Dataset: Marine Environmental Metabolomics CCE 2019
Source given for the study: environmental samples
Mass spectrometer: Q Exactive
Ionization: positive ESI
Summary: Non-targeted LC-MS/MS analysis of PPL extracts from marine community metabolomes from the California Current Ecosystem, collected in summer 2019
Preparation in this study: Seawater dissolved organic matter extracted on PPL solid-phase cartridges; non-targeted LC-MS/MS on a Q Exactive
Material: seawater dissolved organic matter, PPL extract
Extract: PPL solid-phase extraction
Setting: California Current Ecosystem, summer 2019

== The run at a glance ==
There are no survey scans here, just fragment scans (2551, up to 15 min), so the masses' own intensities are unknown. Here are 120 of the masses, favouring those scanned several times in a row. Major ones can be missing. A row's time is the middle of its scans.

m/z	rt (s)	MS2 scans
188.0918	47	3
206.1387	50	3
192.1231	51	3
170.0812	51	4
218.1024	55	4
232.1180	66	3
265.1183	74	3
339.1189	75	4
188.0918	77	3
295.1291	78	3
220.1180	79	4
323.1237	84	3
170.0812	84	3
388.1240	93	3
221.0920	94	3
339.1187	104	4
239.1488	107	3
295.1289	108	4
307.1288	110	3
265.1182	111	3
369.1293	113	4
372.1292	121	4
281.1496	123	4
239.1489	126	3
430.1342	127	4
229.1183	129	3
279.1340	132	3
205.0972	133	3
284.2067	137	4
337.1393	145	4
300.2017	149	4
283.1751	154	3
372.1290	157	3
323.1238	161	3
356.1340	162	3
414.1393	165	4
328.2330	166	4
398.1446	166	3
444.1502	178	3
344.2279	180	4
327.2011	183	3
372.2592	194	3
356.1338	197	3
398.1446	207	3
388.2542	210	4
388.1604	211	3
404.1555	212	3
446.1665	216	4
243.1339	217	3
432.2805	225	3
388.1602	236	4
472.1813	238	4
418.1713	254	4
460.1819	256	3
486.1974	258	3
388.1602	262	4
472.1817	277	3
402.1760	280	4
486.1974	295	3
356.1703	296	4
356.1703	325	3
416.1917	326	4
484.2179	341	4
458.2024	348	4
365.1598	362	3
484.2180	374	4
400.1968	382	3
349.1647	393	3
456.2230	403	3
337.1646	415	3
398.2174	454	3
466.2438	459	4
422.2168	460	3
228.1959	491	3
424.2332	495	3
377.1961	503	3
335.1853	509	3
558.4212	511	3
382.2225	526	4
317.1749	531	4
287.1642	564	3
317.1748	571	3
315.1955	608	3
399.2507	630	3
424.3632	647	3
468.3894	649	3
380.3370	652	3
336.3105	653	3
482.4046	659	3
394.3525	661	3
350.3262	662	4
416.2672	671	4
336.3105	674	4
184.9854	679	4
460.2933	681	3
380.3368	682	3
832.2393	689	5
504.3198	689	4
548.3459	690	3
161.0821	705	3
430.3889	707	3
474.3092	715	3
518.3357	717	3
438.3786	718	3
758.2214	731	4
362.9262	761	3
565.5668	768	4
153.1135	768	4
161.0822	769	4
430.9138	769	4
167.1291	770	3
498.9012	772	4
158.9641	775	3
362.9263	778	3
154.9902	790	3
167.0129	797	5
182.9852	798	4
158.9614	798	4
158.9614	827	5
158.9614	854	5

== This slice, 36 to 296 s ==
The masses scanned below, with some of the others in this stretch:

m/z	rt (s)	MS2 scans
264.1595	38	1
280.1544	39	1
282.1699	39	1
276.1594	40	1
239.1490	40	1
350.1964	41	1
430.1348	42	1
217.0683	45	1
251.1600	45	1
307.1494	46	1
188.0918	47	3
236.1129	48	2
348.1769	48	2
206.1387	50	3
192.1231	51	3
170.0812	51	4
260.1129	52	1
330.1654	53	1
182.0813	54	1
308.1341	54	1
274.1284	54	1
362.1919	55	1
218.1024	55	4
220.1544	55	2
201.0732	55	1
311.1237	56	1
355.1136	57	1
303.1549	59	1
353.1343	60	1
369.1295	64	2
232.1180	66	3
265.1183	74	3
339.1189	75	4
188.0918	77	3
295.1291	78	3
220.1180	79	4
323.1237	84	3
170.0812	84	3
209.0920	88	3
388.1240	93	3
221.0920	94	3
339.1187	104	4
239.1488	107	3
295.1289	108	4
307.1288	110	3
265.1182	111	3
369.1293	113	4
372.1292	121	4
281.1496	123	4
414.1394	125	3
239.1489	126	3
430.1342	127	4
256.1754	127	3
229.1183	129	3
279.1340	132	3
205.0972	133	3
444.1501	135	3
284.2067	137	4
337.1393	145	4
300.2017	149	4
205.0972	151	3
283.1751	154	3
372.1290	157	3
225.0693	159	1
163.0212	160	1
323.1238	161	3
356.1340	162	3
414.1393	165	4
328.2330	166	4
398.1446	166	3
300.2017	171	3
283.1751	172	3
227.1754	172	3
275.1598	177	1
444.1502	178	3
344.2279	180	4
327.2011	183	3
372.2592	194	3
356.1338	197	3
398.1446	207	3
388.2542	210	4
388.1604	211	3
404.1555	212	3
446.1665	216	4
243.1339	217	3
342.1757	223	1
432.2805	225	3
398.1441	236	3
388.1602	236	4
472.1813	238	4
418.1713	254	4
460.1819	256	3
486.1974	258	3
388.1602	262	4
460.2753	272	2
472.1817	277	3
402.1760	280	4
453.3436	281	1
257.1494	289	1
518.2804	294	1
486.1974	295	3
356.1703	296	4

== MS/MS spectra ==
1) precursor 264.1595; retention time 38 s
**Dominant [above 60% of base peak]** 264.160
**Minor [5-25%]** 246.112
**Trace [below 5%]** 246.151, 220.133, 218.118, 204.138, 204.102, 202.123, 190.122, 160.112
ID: Tentative composition C15H22NO3+.
Annotated peaks: 160.112 = C11H14N+ loss of C4H8O3; 190.122 = C12H16NO+ loss of C3H6O2; 202.123 = C13H16NO+ loss of C2H6O2; 204.102 = C12H14NO2+ loss of C3H8O; 204.138 = C13H18NO+ loss of C2H4O2; 218.118 = C13H16NO2+ loss of C2H6O; 264.160 = C15H22NO3+ precursor

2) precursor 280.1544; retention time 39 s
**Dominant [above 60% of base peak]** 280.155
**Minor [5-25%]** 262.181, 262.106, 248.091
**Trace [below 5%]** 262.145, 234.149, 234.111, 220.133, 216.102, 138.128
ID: Ion formula C15H22NO4+; adduct and structure open. This scan alone may not settle the call.

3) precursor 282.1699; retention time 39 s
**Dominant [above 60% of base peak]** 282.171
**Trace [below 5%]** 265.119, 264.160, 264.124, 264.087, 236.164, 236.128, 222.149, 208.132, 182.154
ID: Ion C15H24NO4+, likely [M+H]+ of C15H23NO4; structure open.

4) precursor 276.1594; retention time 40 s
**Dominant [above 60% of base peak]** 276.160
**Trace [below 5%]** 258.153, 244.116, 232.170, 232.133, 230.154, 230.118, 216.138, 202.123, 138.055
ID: Ion formula C16H22NO3+; adduct and structure open.
Candidates for C16H21NO3 [M+H]+, with the chance of each: O=C1CC2=C(CCCN3CCC4=CCC(O)CC423)CO1 (0.11); Annotine, CC12CC34C5CCCN3CC=CC4(O)C1CC5OC2=O (0.07); Annotinine, CC1CC23C4CCCN2CC2OC2C13C1CC4OC1=O (0.05); not listed (0.77)
Annotated peaks: 138.055 = C7H8NO2+ loss of C9H14O; 202.123 = C13H16NO+ loss of C3H6O2; 216.138 = C14H18NO+ loss of C2H4O2; 230.118 = C14H16NO2+ loss of C2H6O; 232.170 = C15H22NO+ loss of CO2; 276.160 = C16H22NO3+ precursor

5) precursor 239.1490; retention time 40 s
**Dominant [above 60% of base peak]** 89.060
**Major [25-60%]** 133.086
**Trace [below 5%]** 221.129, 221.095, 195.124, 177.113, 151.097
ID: [M+H]+ of C10H22O6; probably pentaethylene glycol, OCCOCCOCCOCCOCCO or a near isomer. Likely class: Organooxygen compounds.
Candidates for C10H22O6 [M+H]+, with the chance of each: pentaethylene glycol, OCCOCCOCCOCCOCCO (0.45); not listed (0.55)
Annotated peaks: 89.060 = C4H9O2+ loss of C6H14O4; 133.086 = C6H13O3+ loss of C4H10O3

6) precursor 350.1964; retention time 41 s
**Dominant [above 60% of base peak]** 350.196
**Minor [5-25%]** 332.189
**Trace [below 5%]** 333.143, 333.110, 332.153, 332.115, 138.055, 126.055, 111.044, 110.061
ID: Tentative composition C19H28NO5+. This scan alone may not settle the call.
Annotated peaks: 110.061 = C6H8NO+; 111.044 = C6H7O2+; 126.055 = C6H8NO2+; 138.055 = C7H8NO2+; 350.196 = C19H28NO5+ precursor

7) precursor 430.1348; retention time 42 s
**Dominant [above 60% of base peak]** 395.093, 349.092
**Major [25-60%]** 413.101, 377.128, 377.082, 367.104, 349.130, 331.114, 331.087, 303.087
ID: Ion C18H24NO11+, likely [M+NH4]+ of C18H20O11; structure open.
Annotated peaks: 303.087 = C16H15O6+; 349.092 = C17H17O8+; 367.104 = C17H19O9+ loss of CH5NO2

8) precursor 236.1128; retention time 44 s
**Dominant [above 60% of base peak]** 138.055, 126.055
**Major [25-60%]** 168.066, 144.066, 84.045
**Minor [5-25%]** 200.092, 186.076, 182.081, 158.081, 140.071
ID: [M+H]+ of C9H17NO6; probably Methyl 2-acetamido-2-deoxy-glucopyranoside, COC1OC(CO)C(O)C(O)C1NC(C)=O or a near isomer. Likely class: Organooxygen compounds.
Annotated peaks: 84.045 = C4H6NO+ loss of C5H12O5; 126.055 = C6H8NO2+; 138.055 = C7H8NO2+; 140.071 = C7H10NO2+; 144.066 = C6H10NO3+ loss of C3H8O3; 158.081 = C7H12NO3+ loss of C2H6O3; 168.066 = C8H10NO3+; 182.081 = C9H12NO3+ loss of 3 H2O; 186.076 = C8H12NO4+; 200.092 = C9H14NO4+ loss of 2 H2O

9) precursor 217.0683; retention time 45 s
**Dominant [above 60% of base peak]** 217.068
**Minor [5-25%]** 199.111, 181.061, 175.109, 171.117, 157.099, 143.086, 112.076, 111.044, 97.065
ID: Tentative composition C7H14NaO6+. This scan alone may not settle the call.

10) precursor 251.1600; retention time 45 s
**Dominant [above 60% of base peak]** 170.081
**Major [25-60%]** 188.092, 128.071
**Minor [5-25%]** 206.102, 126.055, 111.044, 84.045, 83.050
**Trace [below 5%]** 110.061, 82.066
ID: Ion C10H23N2O5+, likely [M+NH4]+ of C10H19NO5; structure open. Likely class: Organooxygen compounds.
Annotated peaks: 82.066 = C5H8N+; 83.050 = C5H7O+; 84.045 = C4H6NO+; 110.061 = C6H8NO+; 111.044 = C6H7O2+; 126.055 = C6H8NO2+; 128.071 = C6H10NO2+; 170.081 = C8H12NO3+; 188.092 = C8H14NO4+

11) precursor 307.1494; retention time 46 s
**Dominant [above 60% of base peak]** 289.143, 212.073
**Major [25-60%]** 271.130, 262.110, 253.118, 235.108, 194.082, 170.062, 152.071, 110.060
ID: Ion C12H23N2O7+, likely [M+H]+ of C12H22N2O7; structure open. This scan alone may not settle the call.
Annotated peaks: 110.060 = C6H8NO+ loss of C6H15NO6; 152.071 = C8H10NO2+; 194.082 = C10H12NO3+; 235.108 = C12H15N2O3+; 253.118 = C12H17N2O4+ loss of 3 H2O; 271.130 = C12H19N2O5+ loss of 2 H2O

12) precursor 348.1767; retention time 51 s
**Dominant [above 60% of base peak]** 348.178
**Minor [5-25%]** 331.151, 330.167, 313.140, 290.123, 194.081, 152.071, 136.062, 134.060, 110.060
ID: Tentative composition C14H26N3O7+.
Annotated peaks: 110.060 = C6H8NO+; 134.060 = C8H8NO+; 152.071 = C8H10NO2+ loss of C6H16N2O5; 313.140 = C14H21N2O6+ loss of H2O + NH3; 330.167 = C14H24N3O6+ loss of H2O; 331.151 = C14H23N2O7+ loss of NH3; 348.178 = C14H26N3O7+ precursor

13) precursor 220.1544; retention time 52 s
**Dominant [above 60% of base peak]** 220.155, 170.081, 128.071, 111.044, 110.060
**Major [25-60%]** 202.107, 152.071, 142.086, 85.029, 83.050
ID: Ion C10H22NO4+, likely [M+H]+ of C10H21NO4; structure open.
Annotated peaks: 83.050 = C5H7O+; 85.029 = C4H5O2+; 110.060 = C6H8NO+; 111.044 = C6H7O2+; 142.086 = C7H12NO2+; 220.155 = C10H22NO4+ precursor

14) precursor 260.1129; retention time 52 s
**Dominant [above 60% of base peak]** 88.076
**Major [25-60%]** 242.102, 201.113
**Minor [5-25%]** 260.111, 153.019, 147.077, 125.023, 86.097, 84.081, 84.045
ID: Tentative composition C11H18NO6+.
Annotated peaks: 84.045 = C4H6NO+ loss of C7H12O5; 84.081 = C5H10N+ loss of C6H8O6; 86.097 = C5H12N+ loss of C6H6O6; 88.076 = C4H10NO+ loss of C7H8O5; 125.023 = C6H5O3+ loss of C5H13NO3; 201.113 = C10H17O4+ loss of CHNO2

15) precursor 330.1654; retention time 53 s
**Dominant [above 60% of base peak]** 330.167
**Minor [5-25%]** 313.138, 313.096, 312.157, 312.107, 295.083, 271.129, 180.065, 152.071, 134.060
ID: Mass differences fit H2O to 312.157. Fragments with one fitting formula: 152.071 C8H10NO2+, 134.060 C8H8NO+.

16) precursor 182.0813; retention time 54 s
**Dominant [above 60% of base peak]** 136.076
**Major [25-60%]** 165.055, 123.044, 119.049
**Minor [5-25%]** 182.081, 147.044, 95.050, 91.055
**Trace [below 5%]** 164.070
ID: Tyrosine, C9H11NO3, [M+H]+, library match (level 2). SMILES NC(Cc1ccc(O)cc1)C(=O)O. Compound class: Organic acids and derivatives > Carboxylic acids and derivatives.
Annotated peaks: 91.055 = C7H7+ loss of C2H5NO3; 95.050 = C6H7O+ loss of C3H5NO2; 119.049 = C8H7O+ loss of CH5NO2; 123.044 = C7H7O2+ loss of C2H5NO; 136.076 = C8H10NO+ loss of CH2O2; 147.044 = C9H7O2+ loss of H2O + NH3; 165.055 = C9H9O3+ loss of NH3; 182.081 = C9H12NO3+ precursor

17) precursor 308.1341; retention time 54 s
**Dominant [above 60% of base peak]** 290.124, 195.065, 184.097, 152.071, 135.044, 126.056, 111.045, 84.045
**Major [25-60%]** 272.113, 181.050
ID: Ion C12H22NO8+, likely [M+H]+ of C12H21NO8; structure open. Likely class: Organooxygen compounds.
Annotated peaks: 84.045 = C4H6NO+; 111.045 = C6H7O2+ loss of C6H15NO6; 126.056 = C6H8NO2+ loss of C6H14O6; 135.044 = C8H7O2+; 152.071 = C8H10NO2+; 181.050 = C9H9O4+; 184.097 = C9H14NO3+ loss of C3H8O5; 272.113 = C12H18NO6+ loss of 2 H2O; 290.124 = C12H20NO7+ loss of H2O

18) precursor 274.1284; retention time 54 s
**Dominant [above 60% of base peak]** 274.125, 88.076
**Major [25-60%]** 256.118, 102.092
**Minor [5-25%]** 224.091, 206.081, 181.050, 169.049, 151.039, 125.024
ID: Fragments with one fitting formula: 125.024 C6H5O3+, 102.092 C5H12NO+, 88.076 C4H10NO+.

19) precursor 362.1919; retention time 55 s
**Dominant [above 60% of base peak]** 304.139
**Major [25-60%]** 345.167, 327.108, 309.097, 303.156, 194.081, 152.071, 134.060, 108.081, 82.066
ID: Mass differences fit NH3 to 345.167. Fragments with one fitting formula: 152.071 C8H10NO2+, 108.081 C7H10N+, 82.066 C5H8N+.

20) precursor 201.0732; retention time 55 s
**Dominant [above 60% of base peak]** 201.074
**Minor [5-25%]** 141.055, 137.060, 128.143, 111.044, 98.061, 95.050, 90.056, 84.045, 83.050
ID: Tentative composition C7H14NaO5+. This scan alone may not settle the call.

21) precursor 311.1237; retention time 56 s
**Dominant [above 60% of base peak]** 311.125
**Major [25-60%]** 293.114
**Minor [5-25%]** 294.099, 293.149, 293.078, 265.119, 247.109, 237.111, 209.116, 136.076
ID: Ion C14H19N2O6+, likely [M+H]+ of C14H18N2O6; structure open.
Annotated peaks: 136.076 = C8H10NO+ loss of C6H9NO5; 247.109 = C13H15N2O3+ loss of CH2O2 + H2O; 265.119 = C13H17N2O4+ loss of CH2O2; 293.114 = C14H17N2O5+ loss of H2O; 311.125 = C14H19N2O6+ precursor

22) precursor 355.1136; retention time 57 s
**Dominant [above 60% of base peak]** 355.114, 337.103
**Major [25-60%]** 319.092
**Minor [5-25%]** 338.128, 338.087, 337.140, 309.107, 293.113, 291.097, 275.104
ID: Ion C15H19N2O8+, likely [M+H]+ of C15H18N2O8; structure open.

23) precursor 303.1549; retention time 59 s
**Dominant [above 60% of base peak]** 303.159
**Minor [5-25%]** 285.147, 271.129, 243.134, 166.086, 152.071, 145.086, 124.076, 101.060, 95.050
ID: Mass differences fit CH4O to 271.129, C2H4O2 to 243.134. Fragments with one fitting formula: 152.071 C8H10NO2+, 145.086 C7H13O3+, 124.076 C7H10NO+, 101.060 C5H9O2+, 95.050 C6H7O+.

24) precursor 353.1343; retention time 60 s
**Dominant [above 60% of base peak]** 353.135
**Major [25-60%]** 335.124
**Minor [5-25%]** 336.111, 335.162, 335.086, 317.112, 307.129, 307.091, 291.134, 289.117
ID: Tentative composition C16H21N2O7+.
Annotated peaks: 289.117 = C12H19NO7+•; 335.124 = C16H19N2O6+ loss of H2O; 353.135 = C16H21N2O7+ precursor

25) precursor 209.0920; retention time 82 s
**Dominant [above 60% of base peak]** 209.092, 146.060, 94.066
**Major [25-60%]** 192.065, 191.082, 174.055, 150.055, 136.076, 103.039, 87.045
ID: Level 3: C10H12N2O3 | [M+H]+ | Kynurenine or isomer | Nc1ccccc1C(=O)CC(N)C(=O)O. Belongs to Organic oxygen compounds > Organooxygen compounds.
Annotated peaks: 94.066 = C6H8N+ loss of C4H5NO3; 136.076 = C8H10NO+ loss of C2H3NO2; 146.060 = C9H8NO+ loss of CH5NO2; 150.055 = C8H8NO2+ loss of C2H5NO; 174.055 = C10H8NO2+ loss of H2O + NH3; 192.065 = C10H10NO3+ loss of NH3; 209.092 = C10H13N2O3+ precursor

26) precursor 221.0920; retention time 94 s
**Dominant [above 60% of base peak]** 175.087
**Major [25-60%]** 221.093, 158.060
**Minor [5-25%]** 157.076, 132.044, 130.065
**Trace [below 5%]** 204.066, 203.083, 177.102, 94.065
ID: Ion formula C11H13N2O3+; adduct and structure open. Likely class: Indoles and derivatives.
Annotated peaks: 130.065 = C9H8N+ loss of C2H5NO3; 132.044 = C8H6NO+ loss of C3H7NO2; 157.076 = C10H9N2+ loss of CH2O2 + H2O; 158.060 = C10H8NO+ loss of CH5NO2; 175.087 = C10H11N2O+ loss of CH2O2; 204.066 = C11H10NO3+ loss of NH3; 221.093 = C11H13N2O3+ precursor

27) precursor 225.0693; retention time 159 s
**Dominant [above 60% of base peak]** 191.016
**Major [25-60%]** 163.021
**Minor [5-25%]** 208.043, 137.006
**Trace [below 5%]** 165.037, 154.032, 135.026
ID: Tentative composition C10H13N2O2S+. Much of the strong signal is not assigned to this ion.

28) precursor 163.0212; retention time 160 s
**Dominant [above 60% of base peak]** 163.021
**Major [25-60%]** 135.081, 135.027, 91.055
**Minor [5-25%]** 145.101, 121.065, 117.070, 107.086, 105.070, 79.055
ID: Mass differences fit CO to 135.027. Fragments with one fitting formula: 91.055 C7H7+. Often a marker: 91.055 (benzyl or tropylium); isomers are possible.

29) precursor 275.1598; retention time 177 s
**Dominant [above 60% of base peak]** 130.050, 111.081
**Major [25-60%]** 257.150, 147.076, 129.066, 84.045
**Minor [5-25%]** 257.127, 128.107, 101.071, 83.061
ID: Ion C12H23N2O5+, likely [M+H]+ of C12H22N2O5; structure open. Likely class: Carboxylic acids and derivatives.
Annotated peaks: 83.061 = C4H7N2+ loss of C8H16O5; 84.045 = C4H6NO+ loss of C8H17NO4; 101.071 = C4H9N2O+ loss of C8H14O4; 111.081 = C7H11O+ loss of C5H12N2O4; 128.107 = C7H14NO+ loss of C5H9NO4; 129.066 = C5H9N2O2+ loss of C7H14O3; 130.050 = C5H8NO3+ loss of C7H15NO2; 147.076 = C5H11N2O3+ loss of C7H12O2; 257.127 = C12H19NO5+•; 257.150 = C12H21N2O4+ loss of H2O

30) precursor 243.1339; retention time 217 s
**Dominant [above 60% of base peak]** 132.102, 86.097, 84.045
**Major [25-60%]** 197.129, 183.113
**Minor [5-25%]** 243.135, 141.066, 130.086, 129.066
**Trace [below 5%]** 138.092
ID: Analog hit: Pyroglutamylvaline | CC(C)C(NC(=O)C1CCC(=O)N1)C(=O)O | [M+H]+ | delta +14.0157 | +CH2. 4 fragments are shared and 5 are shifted. Likely C11H18N2O4, observed as [M+H]+. Probably one more CH2 (methylated form or homolog); the site is not known. The formula is firmer than the structure.
Annotated peaks: 84.045 = C4H6NO+ loss of C7H13NO3; 86.097 = C5H12N+ loss of C6H7NO4; 129.066 = C5H9N2O2+ loss of C6H10O2; 130.086 = C6H12NO2+ loss of C5H7NO2; 132.102 = C6H14NO2+ loss of C5H5NO2; 138.092 = C8H12NO+ loss of C3H7NO3; 183.113 = C9H15N2O2+ loss of C2H4O2; 197.129 = C10H17N2O2+ loss of CH2O2; 243.135 = C11H19N2O4+ precursor

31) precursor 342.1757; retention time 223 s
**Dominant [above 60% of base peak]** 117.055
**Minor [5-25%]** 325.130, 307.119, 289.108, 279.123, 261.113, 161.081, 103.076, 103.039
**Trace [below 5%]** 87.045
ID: [M+NH4]+ of C13H24O9; a weak lead is COC(=O)COCCOCCOCCOCCOCC(=O)O or something close to it. Likely class: Carboxylic acids and derivatives.
Candidates for C13H24O9 [M+NH4]+, with the chance of each: COC(=O)COCCOCCOCCOCCOCC(=O)O (0.24); not listed (0.76)
Annotated peaks: 87.045 = C4H7O2+; 103.039 = C4H7O3+; 103.076 = C5H11O2+; 117.055 = C5H9O3+; 161.081 = C7H13O4+ loss of C6H15NO5

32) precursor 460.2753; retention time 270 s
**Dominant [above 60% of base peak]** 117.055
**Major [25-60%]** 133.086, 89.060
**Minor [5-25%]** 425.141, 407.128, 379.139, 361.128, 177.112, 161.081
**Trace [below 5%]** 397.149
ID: Ion C19H42NO11+, likely [M+NH4]+ of C19H38O11; structure open. Likely class: Carboxylic acids and derivatives.
Candidates for C19H38O11 [M+NH4]+, with the chance of each: COC(=O)COCCOCCOCCOCCOCCOCCOCCOCCO (0.23); O=C(O)CCOCCOCCOCCOCCOCCOCCOCCOCCO (0.07); not listed (0.70)
Annotated peaks: 89.060 = C4H9O2+; 117.055 = C5H9O3+; 133.086 = C6H13O3+; 161.081 = C7H13O4+; 177.112 = C8H17O4+

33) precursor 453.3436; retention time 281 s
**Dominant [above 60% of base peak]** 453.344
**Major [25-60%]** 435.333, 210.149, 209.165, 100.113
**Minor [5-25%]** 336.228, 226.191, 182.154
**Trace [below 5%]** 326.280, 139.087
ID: Ion formula C24H45N4O4+; adduct and structure open. Likely class: Lactams.
Annotated peaks: 100.113 = C6H14N+; 139.087 = C7H11N2O+; 182.154 = C11H20NO+; 209.165 = C12H21N2O+; 210.149 = C12H20NO2+; 226.191 = C12H24N3O+; 336.228 = C18H30N3O3+ loss of C6H15NO; 435.333 = C24H43N4O3+ loss of H2O; 453.344 = C24H45N4O4+ precursor

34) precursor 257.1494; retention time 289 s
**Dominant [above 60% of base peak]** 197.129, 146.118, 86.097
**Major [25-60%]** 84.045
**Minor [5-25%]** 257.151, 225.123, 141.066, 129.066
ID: Ion C12H21N2O4+, likely [M+H]+ of C12H20N2O4; structure open. Likely class: Carboxylic acids and derivatives.
Candidates for C12H20N2O4 [M+H]+, with the chance of each: Pyroglutamylleucine methyl ester, COC(=O)C(CC(C)C)NC(=O)C1CCC(=O)N1 (0.18); not listed (0.82)
Annotated peaks: 84.045 = C4H6NO+ loss of C8H15NO3; 86.097 = C5H12N+ loss of C7H9NO4; 129.066 = C5H9N2O2+ loss of C7H12O2; 141.066 = C6H9N2O2+ loss of C6H12O2; 146.118 = C7H16NO2+ loss of C5H5NO2; 197.129 = C10H17N2O2+ loss of C2H4O2; 225.123 = C11H17N2O3+ loss of CH4O; 257.151 = C12H21N2O4+ precursor

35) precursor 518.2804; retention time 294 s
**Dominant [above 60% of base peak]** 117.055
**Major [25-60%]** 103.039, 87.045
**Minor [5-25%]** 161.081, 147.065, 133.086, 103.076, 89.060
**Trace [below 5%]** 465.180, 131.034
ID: Tentatively COC(=O)COCCOCCOCCOCCOCCOCCOCCOCCOCC(=O)O (C21H40O13, [M+NH4]+). Likely class: Carboxylic acids and derivatives.
Candidates for C21H40O13 [M+NH4]+, with the chance of each: COC(=O)COCCOCCOCCOCCOCCOCCOCCOCCOCC(=O)O (0.64); not listed (0.36)
Annotated peaks: 87.045 = C4H7O2+; 89.060 = C4H9O2+; 103.039 = C4H7O3+; 103.076 = C5H11O2+; 117.055 = C5H9O3+; 133.086 = C6H13O3+; 147.065 = C6H11O4+; 161.081 = C7H13O4+

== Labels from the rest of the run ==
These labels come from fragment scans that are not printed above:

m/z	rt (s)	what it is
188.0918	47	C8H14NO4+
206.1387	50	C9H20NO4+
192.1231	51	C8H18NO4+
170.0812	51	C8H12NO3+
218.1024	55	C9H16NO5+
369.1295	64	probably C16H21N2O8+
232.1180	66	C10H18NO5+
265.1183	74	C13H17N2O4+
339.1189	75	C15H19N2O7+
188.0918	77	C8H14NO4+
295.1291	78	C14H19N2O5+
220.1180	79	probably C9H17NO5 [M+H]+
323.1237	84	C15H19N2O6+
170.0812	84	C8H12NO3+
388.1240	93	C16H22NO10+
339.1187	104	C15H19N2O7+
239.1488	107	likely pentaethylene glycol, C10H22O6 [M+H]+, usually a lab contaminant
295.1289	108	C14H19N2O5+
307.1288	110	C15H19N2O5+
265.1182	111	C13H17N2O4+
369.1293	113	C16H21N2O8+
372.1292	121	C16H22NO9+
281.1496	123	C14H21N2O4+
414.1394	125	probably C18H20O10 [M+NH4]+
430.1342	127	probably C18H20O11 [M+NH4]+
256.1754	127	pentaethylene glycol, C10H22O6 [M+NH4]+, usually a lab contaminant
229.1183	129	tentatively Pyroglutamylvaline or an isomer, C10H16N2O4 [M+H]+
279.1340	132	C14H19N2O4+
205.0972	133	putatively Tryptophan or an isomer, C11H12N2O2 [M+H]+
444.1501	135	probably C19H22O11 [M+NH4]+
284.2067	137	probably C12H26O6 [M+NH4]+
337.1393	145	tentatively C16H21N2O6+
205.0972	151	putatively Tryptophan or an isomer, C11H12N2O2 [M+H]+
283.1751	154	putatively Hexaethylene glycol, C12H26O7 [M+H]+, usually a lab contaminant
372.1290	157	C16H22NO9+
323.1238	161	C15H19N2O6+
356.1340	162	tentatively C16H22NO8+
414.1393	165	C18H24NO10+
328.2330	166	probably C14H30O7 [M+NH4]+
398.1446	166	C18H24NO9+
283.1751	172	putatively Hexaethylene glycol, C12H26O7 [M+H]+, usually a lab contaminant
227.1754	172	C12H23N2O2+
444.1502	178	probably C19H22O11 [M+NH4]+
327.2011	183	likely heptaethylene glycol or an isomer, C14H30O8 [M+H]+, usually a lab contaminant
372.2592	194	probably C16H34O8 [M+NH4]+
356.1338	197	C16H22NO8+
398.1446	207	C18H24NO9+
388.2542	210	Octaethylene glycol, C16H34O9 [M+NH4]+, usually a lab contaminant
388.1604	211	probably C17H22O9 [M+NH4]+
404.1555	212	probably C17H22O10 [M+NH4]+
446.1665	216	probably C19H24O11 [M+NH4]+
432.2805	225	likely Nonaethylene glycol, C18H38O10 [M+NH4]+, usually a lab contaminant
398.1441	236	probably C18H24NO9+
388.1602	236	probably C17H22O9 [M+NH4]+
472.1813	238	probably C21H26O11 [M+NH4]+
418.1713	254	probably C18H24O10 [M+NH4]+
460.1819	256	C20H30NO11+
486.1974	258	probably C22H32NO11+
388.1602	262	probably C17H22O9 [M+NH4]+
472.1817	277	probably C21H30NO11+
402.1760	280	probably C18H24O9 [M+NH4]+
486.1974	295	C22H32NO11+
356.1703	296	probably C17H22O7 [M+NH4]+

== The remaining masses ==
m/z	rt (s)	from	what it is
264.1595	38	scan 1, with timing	probably [M+H-H2O]+ of the molecule that gives 282.1699 (C15H23NO4)
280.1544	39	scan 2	probably C15H22NO4+
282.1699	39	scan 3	probably C15H23NO4 [M+H]+
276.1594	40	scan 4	C16H22NO3+
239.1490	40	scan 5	likely pentaethylene glycol or an isomer, C10H22O6 [M+H]+, usually a lab contaminant
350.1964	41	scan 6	tentatively C19H28NO5+
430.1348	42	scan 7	probably C18H20O11 [M+NH4]+
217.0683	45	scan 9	tentatively C7H14NaO6+
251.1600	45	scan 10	probably C10H19NO5 [M+NH4]+
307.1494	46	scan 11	probably C12H22N2O7 [M+H]+
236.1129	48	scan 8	likely Methyl 2-acetamido-2-deoxy-glucopyranoside or an isomer, C9H17NO6 [M+H]+
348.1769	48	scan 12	tentatively C14H26N3O7+
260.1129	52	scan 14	tentatively C11H18NO6+
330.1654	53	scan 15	unknown
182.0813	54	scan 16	putatively Tyrosine, C9H11NO3 [M+H]+
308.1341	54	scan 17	probably C12H21NO8 [M+H]+
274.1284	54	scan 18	unknown
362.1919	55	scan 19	unknown
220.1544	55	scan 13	probably C10H21NO4 [M+H]+
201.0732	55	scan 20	tentatively C7H14NaO5+
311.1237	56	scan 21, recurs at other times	probably C14H18N2O6 [M+H]+ (perhaps background, or a peak's tail)
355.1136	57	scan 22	probably C15H18N2O8 [M+H]+
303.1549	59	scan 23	unknown
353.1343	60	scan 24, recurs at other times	tentatively C16H21N2O7+ (perhaps background, or a peak's tail)
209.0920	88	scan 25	tentatively Kynurenine or an isomer, C10H12N2O3 [M+H]+
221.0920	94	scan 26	C11H13N2O3+
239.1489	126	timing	probably [M+H]+ of the molecule that gives 256.1754 (pentaethylene glycol), usually a lab contaminant
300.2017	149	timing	probably [M+NH4]+ of the molecule that gives 283.1751 (putatively Hexaethylene glycol), usually a lab contaminant
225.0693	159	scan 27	tentatively C10H13N2O2S+ (the spectrum may be mixed)
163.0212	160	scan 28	unknown
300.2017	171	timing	probably [M+NH4]+ of the molecule that gives 283.1751 (putatively Hexaethylene glycol), usually a lab contaminant
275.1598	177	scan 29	probably C12H22N2O5 [M+H]+
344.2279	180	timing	probably [M+NH4]+ of the molecule that gives 327.2011 (likely heptaethylene glycol or an isomer), usually a lab contaminant
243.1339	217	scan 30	probably C11H18N2O4 [M+H]+
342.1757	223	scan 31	tentatively COC(=O)COCCOCCOCCOCCOCC(=O)O or an isomer, C13H24O9 [M+NH4]+, usually a lab contaminant
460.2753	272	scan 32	probably C19H38O11 [M+NH4]+, in a PEG-type series, so probably a contaminant
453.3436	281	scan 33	C24H45N4O4+
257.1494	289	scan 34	probably C12H20N2O4 [M+H]+
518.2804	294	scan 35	tentatively COC(=O)COCCOCCOCCOCCOCCOCCOCCOCCOCC(=O)O, C21H40O13 [M+NH4]+, usually a lab contaminant

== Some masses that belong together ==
- At 39 s, 2 masses probably come from one molecule, C15H23NO4: 282.1699 [M+H]+ and 264.1595 [M+H-H2O]+.
- At 127 s, 2 masses probably come from one molecule, pentaethylene glycol (C10H22O6), usually a lab contaminant: 256.1754 [M+NH4]+ and 239.1489 [M+H]+.
- At 154 s, 2 masses probably come from one molecule, putatively Hexaethylene glycol (C12H26O7), usually a lab contaminant: 283.1751 [M+H]+ and 300.2017 [M+NH4]+.
- At 172 s, 2 masses probably come from one molecule, putatively Hexaethylene glycol (C12H26O7), usually a lab contaminant: 283.1751 [M+H]+ and 300.2017 [M+NH4]+.
- At 183 s, 2 masses probably come from one molecule, likely heptaethylene glycol or an isomer (C14H30O8), usually a lab contaminant: 327.2011 [M+H]+ and 344.2279 [M+NH4]+.